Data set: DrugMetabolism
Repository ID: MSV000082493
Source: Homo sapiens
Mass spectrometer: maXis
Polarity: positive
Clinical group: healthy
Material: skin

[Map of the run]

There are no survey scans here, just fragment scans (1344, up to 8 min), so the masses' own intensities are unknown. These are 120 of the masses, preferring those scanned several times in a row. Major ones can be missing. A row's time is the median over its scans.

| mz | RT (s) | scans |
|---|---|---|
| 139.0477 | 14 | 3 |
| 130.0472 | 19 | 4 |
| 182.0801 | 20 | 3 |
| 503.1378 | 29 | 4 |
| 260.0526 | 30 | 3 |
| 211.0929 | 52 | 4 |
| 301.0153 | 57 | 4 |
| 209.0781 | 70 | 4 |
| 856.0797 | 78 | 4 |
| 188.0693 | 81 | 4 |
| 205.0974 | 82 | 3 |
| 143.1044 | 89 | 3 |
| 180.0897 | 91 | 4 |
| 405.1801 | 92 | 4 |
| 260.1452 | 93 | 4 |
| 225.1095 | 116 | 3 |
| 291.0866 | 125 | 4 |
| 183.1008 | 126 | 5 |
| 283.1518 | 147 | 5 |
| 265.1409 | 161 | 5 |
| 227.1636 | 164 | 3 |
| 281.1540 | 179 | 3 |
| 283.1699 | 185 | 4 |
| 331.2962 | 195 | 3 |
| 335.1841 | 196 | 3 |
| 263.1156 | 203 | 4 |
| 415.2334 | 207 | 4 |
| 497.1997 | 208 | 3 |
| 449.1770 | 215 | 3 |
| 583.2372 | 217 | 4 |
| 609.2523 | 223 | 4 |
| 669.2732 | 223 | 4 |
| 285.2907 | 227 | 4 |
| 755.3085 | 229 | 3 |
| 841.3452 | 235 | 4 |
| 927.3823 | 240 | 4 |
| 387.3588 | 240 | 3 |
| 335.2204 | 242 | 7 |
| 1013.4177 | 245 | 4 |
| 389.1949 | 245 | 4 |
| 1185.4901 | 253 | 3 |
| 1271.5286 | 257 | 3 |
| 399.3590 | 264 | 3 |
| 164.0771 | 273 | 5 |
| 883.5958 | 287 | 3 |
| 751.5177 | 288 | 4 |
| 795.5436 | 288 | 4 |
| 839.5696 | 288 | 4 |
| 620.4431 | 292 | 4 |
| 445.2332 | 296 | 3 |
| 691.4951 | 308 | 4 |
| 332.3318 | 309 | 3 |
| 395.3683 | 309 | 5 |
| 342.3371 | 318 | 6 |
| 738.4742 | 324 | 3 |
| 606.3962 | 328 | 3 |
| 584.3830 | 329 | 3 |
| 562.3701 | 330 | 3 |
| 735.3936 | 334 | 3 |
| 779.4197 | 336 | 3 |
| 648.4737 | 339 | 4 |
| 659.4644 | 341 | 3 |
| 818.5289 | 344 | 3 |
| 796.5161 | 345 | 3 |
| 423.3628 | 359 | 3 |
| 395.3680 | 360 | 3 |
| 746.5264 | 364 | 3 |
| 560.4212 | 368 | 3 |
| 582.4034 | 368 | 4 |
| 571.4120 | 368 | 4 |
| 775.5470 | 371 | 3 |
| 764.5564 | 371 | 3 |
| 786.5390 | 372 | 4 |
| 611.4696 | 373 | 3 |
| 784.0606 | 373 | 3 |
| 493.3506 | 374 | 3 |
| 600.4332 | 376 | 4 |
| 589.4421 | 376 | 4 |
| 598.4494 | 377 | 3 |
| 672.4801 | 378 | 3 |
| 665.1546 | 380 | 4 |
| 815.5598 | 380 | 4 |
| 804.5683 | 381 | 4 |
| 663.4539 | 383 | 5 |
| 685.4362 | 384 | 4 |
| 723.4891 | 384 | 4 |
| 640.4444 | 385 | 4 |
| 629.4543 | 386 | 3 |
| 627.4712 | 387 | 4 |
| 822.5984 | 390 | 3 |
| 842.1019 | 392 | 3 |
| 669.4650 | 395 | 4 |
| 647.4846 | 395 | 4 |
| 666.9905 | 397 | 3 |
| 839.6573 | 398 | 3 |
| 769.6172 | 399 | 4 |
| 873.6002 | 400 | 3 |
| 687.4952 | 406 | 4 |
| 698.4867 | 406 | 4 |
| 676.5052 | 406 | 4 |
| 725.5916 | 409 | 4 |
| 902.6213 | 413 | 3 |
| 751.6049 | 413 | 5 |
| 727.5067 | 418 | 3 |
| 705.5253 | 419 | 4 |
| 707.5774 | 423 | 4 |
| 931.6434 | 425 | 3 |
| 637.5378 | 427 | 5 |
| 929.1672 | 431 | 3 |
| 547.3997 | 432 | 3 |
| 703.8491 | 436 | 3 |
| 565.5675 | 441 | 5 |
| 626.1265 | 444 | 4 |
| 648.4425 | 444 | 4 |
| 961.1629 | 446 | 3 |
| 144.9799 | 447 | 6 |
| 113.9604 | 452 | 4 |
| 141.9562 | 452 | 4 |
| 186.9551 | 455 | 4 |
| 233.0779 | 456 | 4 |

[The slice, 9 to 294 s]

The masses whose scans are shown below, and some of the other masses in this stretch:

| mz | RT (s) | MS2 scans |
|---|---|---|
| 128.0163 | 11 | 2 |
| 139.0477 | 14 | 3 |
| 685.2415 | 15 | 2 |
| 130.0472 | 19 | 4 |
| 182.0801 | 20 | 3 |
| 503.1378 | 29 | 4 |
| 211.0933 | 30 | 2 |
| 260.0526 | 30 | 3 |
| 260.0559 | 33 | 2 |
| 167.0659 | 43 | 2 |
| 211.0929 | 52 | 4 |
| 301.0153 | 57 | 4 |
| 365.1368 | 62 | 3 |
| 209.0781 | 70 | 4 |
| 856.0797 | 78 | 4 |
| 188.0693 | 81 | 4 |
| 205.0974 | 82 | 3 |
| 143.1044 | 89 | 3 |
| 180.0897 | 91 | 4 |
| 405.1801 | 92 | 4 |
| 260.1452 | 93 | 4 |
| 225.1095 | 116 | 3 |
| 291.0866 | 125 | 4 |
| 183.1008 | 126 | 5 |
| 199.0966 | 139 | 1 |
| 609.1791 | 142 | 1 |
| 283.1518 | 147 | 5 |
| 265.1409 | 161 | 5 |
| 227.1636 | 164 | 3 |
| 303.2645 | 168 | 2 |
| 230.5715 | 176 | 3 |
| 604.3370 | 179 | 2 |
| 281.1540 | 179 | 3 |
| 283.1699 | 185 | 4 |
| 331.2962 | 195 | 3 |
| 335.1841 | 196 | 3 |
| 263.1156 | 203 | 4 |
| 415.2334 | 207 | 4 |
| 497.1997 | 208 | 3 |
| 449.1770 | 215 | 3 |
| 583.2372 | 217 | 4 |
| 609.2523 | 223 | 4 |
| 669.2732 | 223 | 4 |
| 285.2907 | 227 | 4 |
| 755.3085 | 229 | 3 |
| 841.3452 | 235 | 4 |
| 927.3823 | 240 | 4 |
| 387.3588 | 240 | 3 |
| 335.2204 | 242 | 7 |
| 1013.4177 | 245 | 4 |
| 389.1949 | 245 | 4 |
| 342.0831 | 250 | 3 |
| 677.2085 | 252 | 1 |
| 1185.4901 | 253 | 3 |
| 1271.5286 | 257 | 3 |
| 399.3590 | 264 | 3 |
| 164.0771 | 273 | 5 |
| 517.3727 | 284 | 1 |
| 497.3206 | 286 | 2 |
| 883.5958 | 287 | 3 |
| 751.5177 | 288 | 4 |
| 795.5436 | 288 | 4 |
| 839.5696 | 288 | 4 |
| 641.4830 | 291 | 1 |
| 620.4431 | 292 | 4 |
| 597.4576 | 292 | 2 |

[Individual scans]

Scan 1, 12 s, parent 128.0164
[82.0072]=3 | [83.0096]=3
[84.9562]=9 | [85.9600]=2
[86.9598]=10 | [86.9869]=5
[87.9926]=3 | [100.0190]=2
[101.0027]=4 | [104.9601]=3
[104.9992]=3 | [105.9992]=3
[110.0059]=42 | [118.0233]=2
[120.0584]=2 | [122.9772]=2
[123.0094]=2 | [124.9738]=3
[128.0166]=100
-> [M+H]+ of C5H5NOS; best candidate, uncertain: Pyrithione, On1ccccc1=S. Estimated probability 0.62. Likely class: Pyridines and derivatives. A better scan would help confirm this.
Peaks: 110.0059 = C5H4NS+ loss of H2O; 128.0166 = precursor
Chance of each structure for C5H5NOS [M+H]+: Pyrithione, On1ccccc1=S: 0.62; something else: 0.38

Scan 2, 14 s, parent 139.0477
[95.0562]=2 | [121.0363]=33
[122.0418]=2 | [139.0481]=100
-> Ion formula C4H8N2NaO2+; adduct and structure open. A better scan would help confirm this. Estimated probability 0.95.
Peaks: 95.0562 = C3H8N2Na+ loss of CO2; 121.0363 = C4H6N2NaO+ loss of H2O; 139.0481 = precursor

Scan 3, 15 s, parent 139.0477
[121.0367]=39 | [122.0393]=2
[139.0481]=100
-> Ion formula C4H8N2NaO2+; adduct and structure open. A better scan would help confirm this. Estimated probability 0.97.
Peaks: 121.0367 = C4H6N2NaO+ loss of H2O; 139.0481 = precursor

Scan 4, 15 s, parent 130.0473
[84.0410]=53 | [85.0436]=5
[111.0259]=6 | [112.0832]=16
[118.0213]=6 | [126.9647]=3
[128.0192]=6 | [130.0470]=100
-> Ion formula C3H9NNaO3+; adduct and structure open. A better scan would help confirm this. Estimated probability 0.94.
Peaks: 84.0410 = C2H7NNaO+ loss of CH2O2; 130.0470 = precursor

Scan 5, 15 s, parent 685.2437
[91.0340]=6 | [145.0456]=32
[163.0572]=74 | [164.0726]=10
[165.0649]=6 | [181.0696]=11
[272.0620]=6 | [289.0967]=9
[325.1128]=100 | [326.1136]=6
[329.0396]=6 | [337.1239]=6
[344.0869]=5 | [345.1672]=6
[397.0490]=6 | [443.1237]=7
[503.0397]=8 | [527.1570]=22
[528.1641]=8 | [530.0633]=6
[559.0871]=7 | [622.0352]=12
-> Ion formula probably C24H45O22+. Much of the strong signal is not assigned to this ion.

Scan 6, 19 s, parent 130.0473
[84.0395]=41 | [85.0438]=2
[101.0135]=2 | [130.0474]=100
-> Ion formula C3H9NNaO3+; adduct and structure open. A better scan would help confirm this.

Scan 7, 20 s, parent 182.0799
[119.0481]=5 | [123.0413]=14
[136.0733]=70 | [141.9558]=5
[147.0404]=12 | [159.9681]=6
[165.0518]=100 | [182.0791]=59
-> Ion formula probably C9H12NO3+. A better scan would help confirm this.

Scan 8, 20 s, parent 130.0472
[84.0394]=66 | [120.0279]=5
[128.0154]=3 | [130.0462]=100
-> Ion formula C3H9NNaO3+; adduct and structure open. A better scan would help confirm this.

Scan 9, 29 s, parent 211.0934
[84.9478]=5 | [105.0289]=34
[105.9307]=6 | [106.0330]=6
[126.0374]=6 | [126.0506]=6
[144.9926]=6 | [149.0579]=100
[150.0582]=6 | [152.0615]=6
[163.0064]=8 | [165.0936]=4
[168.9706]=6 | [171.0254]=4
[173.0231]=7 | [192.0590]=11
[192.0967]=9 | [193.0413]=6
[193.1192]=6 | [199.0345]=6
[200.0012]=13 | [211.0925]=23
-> Ion formula probably C9H16NaO4+. A better scan would help confirm this.

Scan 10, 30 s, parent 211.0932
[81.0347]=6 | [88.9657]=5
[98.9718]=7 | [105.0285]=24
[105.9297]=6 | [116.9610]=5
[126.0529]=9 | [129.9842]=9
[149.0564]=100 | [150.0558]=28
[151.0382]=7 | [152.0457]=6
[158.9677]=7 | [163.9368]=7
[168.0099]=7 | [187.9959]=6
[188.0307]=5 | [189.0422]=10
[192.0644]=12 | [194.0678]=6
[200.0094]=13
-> Ion formula probably C9H16NaO4+. A better scan would help confirm this. Estimated probability 0.80.
Peaks: 81.0347 = C5H5O+; 149.0564 = C7H10NaO2+ loss of C2H6O2

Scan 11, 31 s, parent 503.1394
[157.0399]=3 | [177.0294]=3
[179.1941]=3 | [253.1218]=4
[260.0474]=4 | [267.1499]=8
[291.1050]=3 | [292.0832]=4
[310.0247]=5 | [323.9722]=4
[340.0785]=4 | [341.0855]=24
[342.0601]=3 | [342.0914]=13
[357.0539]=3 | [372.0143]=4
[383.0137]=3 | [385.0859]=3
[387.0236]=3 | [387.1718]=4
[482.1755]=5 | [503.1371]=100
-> Neutral losses: C6H10O5 to 341.0855. No formula scored well. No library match.

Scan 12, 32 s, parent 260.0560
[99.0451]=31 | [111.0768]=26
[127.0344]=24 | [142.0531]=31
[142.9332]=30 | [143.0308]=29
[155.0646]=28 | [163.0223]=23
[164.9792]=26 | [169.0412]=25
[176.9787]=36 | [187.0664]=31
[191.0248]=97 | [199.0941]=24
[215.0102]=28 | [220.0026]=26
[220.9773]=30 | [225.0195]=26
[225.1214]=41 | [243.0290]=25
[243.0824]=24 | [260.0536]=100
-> Neutral losses: NH3 to 243.0290, H2O + NH3 to 225.0195. By mass alone: 99.0451 C5H7O2+. No formula scored well. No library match.

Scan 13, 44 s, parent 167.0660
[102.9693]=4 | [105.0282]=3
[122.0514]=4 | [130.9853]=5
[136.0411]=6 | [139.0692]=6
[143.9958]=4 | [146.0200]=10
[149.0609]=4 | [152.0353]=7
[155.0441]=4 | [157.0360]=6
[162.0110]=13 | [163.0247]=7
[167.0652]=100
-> Ion formula probably C4H11N2O5+. This ion alone may not settle the call.

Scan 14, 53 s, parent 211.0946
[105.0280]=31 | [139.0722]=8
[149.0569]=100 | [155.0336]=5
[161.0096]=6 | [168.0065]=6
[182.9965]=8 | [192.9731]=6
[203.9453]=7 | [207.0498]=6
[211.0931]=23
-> Ion formula C11H15O4+; adduct and structure open. A better scan would help confirm this. Much of the strong signal is not assigned to this ion.

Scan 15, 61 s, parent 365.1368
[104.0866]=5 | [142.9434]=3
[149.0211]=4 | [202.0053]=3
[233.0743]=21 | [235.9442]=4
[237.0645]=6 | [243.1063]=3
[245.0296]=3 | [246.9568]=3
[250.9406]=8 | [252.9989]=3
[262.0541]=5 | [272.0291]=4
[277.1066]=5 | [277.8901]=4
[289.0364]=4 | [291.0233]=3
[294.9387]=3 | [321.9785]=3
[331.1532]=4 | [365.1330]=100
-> Ion formula probably C20H22NaO5+. This ion alone may not settle the call.

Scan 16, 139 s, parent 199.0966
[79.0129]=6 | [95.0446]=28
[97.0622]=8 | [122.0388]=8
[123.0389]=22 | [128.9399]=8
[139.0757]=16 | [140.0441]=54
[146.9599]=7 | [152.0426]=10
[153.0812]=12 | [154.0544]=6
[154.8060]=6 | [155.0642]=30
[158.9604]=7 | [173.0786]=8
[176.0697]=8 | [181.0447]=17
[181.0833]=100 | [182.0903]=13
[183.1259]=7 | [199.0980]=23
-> Ion C10H15O4+, likely [M+H]+ of C10H14O4; structure open. Much of the strong signal is not assigned to this ion.

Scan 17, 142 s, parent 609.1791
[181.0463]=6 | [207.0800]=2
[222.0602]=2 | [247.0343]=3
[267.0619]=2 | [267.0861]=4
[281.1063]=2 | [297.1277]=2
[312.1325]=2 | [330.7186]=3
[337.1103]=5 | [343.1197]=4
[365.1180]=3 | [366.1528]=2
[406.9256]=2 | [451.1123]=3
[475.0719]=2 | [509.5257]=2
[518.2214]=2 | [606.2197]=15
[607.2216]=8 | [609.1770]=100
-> Ion formula probably C26H34NaO15+.

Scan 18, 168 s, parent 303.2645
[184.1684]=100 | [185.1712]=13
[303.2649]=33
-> [M]+ of C16H35N2O3; best candidate, uncertain: CCCCCCCC(=O)NCCC[N+](C)(C)CC(O)CO. Estimated probability 0.51.
Peaks: 184.1684 = C11H22NO+; 303.2649 = precursor
Chance of each structure for C16H35N2O3 [M]+: CCCCCCCC(=O)NCCC[N+](C)(C)CC(O)CO: 0.51; something else: 0.49

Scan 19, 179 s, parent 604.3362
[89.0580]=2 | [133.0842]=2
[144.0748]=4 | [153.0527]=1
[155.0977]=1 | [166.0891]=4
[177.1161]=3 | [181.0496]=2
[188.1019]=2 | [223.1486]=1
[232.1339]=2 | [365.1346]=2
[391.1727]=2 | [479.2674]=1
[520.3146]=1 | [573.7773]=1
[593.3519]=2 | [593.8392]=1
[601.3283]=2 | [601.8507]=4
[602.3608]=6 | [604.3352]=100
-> By mass alone: 144.0748 C5H10N3O2+, 89.0580 C4H9O2+. Often a marker: 89.0580 (polyethylene glycol unit); isomers are possible. No formula scored well. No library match.

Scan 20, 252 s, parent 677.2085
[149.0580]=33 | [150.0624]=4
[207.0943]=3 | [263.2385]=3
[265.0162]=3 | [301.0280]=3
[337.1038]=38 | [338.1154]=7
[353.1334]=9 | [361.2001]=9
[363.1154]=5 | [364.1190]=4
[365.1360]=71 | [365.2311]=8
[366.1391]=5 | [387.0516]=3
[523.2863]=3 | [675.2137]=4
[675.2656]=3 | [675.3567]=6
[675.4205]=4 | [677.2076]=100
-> No formula scored well. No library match.

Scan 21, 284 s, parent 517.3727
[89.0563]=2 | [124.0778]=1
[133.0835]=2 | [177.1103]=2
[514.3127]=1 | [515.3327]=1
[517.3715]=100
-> Ion formula probably C26H54NaO8+. A better scan would help confirm this.

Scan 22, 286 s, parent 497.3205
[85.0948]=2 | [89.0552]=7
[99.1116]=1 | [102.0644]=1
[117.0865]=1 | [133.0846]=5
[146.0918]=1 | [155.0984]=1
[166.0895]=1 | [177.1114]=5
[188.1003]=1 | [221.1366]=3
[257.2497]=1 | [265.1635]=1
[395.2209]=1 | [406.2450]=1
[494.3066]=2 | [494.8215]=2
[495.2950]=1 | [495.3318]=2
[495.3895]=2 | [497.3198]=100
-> By mass alone: 102.0644 C3H8N3O+. No formula scored well. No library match.

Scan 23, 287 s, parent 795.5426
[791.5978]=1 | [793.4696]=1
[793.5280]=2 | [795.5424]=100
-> Ion formula probably C39H80NaO14+. This ion alone may not settle the call.

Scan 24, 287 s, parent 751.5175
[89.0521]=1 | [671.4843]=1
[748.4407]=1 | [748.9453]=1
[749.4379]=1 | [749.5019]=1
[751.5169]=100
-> Ion formula C37H76NaO13+; adduct and structure open. This ion alone may not settle the call.

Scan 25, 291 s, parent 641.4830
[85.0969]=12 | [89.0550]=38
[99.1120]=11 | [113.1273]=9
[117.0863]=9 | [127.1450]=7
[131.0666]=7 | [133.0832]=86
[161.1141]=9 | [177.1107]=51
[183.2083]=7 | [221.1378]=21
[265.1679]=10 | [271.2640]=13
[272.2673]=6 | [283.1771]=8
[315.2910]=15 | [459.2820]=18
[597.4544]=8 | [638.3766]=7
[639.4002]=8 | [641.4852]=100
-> Ion formula probably C33H69O11+. A better scan would help confirm this.

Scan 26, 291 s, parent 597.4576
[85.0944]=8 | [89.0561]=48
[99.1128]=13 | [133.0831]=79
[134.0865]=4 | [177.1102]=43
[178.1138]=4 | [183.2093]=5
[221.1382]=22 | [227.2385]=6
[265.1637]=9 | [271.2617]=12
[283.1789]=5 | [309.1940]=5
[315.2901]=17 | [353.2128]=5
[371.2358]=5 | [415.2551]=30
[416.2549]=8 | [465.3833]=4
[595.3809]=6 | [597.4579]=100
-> Ion C31H65O10+, likely [M+H]+ of C31H64O10; structure open.

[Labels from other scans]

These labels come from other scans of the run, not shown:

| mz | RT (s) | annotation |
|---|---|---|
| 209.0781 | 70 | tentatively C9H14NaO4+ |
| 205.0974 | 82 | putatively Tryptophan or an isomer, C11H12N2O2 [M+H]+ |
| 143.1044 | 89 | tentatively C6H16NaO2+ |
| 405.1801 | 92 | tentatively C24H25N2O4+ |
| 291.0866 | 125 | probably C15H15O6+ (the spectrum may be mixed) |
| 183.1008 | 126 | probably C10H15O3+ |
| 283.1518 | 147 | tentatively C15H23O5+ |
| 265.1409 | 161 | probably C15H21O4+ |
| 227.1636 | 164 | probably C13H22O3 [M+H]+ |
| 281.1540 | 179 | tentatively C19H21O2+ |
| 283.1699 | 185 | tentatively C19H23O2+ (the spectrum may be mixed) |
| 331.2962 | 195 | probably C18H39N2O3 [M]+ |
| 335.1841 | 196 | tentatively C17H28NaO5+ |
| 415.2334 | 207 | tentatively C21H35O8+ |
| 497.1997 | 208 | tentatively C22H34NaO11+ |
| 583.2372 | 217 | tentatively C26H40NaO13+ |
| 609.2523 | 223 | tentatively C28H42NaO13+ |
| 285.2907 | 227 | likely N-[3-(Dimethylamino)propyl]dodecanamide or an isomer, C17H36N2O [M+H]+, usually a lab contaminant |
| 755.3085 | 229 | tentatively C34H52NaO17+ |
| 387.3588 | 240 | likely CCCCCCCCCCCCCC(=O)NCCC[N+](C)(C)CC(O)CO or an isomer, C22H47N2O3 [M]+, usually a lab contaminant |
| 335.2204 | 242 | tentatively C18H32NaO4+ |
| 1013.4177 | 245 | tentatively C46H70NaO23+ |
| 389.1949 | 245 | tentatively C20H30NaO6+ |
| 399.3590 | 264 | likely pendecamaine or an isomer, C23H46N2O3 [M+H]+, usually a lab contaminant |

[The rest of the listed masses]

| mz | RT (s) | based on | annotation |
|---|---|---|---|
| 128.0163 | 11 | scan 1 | tentatively Pyrithione, C5H5NOS [M+H]+ |
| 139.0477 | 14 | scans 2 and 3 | probably C4H8N2NaO2+ |
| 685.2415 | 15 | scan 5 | tentatively C24H45O22+ (the spectrum may be mixed) |
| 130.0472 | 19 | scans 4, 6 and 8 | probably C3H9NNaO3+ |
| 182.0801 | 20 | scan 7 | tentatively C9H12NO3+ |
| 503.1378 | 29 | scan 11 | unknown |
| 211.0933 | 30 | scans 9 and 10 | tentatively C9H16NaO4+ |
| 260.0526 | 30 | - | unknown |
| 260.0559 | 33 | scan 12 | unknown |
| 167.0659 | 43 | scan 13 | tentatively C4H11N2O5+ |
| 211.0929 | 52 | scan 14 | probably C11H15O4+ (the spectrum may be mixed) |
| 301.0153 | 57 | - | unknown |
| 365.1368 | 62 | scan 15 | tentatively C20H22NaO5+ |
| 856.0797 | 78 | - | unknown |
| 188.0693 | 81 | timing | probably [M+H-NH3]+ of the molecule that gives 205.0974 (putatively Tryptophan or an isomer) |
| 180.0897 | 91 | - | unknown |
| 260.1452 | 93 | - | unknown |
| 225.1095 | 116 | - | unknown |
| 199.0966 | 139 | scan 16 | probably C10H14O4 [M+H]+ (the spectrum may be mixed) |
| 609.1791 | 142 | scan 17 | tentatively C26H34NaO15+ |
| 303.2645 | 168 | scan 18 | tentatively CCCCCCCC(=O)NCCC[N+](C)(C)CC(O)CO, C16H35N2O3 [M]+ |
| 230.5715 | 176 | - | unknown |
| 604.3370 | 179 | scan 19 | unknown |
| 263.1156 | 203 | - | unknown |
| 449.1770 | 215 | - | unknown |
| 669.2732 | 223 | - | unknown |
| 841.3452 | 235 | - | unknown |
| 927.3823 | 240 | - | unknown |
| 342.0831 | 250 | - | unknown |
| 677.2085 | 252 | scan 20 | unknown |
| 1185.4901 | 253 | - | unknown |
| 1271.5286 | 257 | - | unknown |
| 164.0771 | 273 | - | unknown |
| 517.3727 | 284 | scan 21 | tentatively C26H54NaO8+ |
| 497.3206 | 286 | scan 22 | unknown |
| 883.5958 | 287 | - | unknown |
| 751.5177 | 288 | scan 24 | probably C37H76NaO13+ |
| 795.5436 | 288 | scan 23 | tentatively C39H80NaO14+ |
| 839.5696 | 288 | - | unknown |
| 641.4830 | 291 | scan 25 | tentatively C33H69O11+ |
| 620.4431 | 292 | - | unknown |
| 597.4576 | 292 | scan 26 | probably C31H64O10 [M+H]+ |

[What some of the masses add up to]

- At 82 s, 2 masses probably come from one molecule, putatively Tryptophan or an isomer (C11H12N2O2): 205.0974 [M+H]+ and 188.0693 [M+H-NH3]+.